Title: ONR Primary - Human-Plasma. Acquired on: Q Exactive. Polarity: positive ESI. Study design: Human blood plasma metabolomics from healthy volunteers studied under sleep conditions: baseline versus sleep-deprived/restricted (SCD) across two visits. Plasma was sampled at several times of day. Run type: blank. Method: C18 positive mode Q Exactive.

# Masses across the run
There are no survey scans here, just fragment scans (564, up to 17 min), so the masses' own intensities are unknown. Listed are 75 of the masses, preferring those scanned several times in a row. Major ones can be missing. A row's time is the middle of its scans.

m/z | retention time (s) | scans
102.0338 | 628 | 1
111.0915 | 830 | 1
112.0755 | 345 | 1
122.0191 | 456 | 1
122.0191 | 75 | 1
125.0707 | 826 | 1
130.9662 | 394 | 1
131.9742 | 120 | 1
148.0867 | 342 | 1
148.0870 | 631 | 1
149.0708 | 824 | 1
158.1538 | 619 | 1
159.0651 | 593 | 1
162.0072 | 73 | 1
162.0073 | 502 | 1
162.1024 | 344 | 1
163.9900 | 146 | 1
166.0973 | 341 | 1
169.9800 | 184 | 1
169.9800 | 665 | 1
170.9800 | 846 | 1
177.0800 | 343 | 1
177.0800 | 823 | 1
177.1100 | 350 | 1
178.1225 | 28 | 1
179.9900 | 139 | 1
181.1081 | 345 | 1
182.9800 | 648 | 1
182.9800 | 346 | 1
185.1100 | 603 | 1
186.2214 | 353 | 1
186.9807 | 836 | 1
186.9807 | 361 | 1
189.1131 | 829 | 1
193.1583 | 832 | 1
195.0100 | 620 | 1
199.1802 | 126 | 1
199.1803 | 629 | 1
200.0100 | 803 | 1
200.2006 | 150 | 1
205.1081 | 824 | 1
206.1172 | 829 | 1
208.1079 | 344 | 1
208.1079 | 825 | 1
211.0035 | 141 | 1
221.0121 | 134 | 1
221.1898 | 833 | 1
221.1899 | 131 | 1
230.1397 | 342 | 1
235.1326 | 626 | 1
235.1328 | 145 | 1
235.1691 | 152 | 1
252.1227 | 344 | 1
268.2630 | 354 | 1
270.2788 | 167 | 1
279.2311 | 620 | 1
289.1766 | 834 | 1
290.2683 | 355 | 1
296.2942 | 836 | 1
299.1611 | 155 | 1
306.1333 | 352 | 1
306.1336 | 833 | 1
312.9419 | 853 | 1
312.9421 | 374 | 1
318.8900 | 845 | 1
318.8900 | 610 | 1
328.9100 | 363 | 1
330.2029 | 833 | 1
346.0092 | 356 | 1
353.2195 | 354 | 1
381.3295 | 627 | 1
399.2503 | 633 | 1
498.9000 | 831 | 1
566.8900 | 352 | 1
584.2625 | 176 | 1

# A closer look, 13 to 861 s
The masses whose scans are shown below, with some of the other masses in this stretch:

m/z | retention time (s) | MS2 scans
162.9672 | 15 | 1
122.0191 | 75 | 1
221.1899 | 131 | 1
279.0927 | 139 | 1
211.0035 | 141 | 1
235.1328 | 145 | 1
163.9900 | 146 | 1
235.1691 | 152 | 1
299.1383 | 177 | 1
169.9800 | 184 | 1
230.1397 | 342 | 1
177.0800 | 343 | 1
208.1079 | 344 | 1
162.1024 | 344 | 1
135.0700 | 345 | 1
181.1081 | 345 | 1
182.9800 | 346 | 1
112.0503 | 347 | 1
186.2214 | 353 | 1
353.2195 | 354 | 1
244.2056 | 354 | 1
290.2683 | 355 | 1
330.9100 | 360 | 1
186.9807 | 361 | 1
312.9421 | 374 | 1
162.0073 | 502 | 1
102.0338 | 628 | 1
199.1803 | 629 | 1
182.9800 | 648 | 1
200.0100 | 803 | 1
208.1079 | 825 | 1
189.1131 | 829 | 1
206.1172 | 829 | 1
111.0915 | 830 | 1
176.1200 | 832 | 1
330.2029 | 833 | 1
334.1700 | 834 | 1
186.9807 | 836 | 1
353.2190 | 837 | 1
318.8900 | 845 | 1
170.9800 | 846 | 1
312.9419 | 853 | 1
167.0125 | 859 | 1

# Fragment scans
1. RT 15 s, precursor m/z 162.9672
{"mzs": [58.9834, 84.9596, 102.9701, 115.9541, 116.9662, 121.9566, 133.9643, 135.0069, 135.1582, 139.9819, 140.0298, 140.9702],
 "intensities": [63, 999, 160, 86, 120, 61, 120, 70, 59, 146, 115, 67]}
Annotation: Likely inorganic or metal-containing ion.

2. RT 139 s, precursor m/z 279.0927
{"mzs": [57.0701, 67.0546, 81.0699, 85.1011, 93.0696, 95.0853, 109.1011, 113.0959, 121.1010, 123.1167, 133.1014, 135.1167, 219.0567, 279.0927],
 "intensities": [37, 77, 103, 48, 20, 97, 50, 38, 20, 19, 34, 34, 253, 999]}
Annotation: The ion is C18H16OP+.

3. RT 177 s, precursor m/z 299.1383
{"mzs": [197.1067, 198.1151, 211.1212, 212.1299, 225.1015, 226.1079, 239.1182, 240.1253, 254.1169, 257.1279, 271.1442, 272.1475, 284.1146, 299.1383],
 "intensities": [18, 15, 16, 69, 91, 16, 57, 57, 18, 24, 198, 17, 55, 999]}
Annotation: Neutral losses: CO to 271.1442, C2H2O to 257.1279, C2H4O2 to 239.1182. Formula candidates: C17H19N2O3+ 0.87. Top candidate: [M+H]+ of C17H18N2O3. If C17H19N2O3+: fragments: 271.1442 C16H19N2O2+, 257.1279 C15H17N2O2+, 254.1169 C16H16NO2+, 239.1182 C15H15N2O+, 225.1015 C14H13N2O+, 197.1067 C13H13N2+.

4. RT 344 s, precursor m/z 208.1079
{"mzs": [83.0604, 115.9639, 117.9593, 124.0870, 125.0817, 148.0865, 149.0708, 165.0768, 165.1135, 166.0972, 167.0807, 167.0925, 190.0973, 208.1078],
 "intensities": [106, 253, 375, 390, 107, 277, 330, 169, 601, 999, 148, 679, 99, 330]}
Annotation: Likely formula C10H13N3O2 ([M+H]+, ion C10H14N3O2+).
Annotated peaks:
208.1078: precursor
190.0973: C10H12N3O+ loss of H2O
167.0807: C8H11N2O2+ loss of C2H3N
166.0972: C8H12N3O+ loss of C2H2O
149.0708: C8H9N2O+ loss of C2H5NO
148.0865: C8H10N3+ loss of C2H4O2
124.0870: C6H10N3+ loss of C4H4O2
83.0604: C4H7N2+ loss of C6H7NO2

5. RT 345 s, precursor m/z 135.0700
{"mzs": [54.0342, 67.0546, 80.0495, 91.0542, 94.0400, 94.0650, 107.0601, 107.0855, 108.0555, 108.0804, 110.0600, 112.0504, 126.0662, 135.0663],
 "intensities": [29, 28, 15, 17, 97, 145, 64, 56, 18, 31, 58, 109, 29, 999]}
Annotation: Not annotated.

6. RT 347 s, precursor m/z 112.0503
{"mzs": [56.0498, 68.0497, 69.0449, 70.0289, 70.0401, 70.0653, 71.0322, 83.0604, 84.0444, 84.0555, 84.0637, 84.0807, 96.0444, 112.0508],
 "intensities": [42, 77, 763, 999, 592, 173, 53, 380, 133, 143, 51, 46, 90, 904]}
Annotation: Likely formula C4H5N3O ([M+H]+, ion C4H6N3O+).
Annotated peaks:
112.0508: precursor
84.0555: C3H6N3+ loss of CO
70.0289: C3H4NO+ loss of CH2N2
69.0449: C3H5N2+ loss of HNCO
56.0498: C3H6N+ loss of CN2O

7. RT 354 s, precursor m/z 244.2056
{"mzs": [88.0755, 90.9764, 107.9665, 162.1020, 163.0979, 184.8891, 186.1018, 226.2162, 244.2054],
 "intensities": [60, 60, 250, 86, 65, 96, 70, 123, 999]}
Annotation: Not annotated.

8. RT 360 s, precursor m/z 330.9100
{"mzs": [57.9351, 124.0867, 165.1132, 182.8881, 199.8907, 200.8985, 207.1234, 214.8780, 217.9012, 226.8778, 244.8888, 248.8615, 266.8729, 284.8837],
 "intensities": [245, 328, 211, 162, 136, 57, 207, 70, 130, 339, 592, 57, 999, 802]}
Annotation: Likely inorganic or metal-containing ion.

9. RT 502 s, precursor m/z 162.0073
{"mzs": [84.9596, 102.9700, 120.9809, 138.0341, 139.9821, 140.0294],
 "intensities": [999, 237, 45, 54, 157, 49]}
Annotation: Likely inorganic or metal-containing ion.

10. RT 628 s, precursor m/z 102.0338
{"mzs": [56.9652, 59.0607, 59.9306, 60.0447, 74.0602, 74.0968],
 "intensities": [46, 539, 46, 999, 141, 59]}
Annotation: Unknown.

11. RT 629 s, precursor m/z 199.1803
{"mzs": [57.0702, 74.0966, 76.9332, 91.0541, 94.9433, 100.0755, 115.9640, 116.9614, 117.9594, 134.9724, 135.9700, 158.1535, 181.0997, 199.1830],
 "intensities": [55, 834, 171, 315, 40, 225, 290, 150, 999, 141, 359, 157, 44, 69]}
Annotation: Likely formula C11H22N2O ([M+H]+, ion C11H23N2O+). Some main peaks are unassigned, so the spectrum may be mixed.

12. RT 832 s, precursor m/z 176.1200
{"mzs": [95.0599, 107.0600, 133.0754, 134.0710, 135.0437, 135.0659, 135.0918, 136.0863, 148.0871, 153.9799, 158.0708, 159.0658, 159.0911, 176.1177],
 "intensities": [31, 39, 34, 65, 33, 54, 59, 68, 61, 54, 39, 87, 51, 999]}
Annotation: The ion is C10H14N3+.
Annotated peaks:
176.1177: precursor
159.0911: C10H11N2+ loss of NH3
148.0871: C8H10N3+ loss of C2H4
136.0863: C7H10N3+ loss of C3H4
135.0918: C8H11N2+ loss of C2H3N
134.0710: C7H8N3+ loss of C3H6
133.0754: C8H9N2+ loss of C2H5N
107.0600: C6H7N2+ loss of C4H7N
95.0599: C5H7N2+ loss of C5H7N

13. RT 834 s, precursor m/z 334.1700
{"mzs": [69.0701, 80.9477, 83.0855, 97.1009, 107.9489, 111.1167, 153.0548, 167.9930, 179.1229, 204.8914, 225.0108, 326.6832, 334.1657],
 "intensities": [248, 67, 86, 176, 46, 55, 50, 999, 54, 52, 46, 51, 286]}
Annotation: No annotation.

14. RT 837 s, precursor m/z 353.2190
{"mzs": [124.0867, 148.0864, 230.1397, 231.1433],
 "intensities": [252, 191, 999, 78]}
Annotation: No annotation.

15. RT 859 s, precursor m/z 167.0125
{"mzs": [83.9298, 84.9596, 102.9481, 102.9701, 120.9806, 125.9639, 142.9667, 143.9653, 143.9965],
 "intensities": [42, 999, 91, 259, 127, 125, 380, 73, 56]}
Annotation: Likely inorganic or metal-containing ion.

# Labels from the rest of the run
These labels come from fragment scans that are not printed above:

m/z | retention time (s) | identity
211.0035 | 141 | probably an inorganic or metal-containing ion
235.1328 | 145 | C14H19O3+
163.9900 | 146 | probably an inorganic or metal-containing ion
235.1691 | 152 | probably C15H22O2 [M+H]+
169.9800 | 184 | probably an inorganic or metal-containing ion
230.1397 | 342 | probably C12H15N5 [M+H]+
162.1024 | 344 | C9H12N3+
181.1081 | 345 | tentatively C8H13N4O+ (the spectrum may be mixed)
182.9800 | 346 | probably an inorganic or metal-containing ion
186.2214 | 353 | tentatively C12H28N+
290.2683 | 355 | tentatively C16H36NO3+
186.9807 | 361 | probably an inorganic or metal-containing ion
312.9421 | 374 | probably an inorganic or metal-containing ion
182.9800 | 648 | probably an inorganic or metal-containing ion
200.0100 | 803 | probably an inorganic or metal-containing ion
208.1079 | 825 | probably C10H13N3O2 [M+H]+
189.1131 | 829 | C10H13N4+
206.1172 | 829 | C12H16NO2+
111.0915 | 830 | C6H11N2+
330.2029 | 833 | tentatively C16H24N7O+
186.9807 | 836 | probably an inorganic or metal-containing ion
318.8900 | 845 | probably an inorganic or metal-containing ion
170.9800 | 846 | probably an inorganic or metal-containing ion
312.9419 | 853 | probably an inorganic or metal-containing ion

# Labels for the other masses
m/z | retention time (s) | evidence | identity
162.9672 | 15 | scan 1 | probably an inorganic or metal-containing ion
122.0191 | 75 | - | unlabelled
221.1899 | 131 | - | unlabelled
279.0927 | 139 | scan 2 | probably C18H16OP+
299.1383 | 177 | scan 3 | unlabelled
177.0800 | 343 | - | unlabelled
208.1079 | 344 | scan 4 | probably C10H13N3O2 [M+H]+
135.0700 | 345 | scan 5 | unlabelled
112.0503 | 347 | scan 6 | probably C4H5N3O [M+H]+
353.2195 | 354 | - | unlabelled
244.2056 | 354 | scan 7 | unlabelled
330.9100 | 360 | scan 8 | probably an inorganic or metal-containing ion
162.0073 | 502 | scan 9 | probably an inorganic or metal-containing ion
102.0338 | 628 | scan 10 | unlabelled
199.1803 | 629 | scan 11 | probably C11H22N2O [M+H]+ (the spectrum may be mixed)
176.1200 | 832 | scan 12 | C10H14N3+
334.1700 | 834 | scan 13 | unlabelled
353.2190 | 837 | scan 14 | unlabelled
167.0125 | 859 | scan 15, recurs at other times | probably an inorganic or metal-containing ion (perhaps background, or a peak's tail)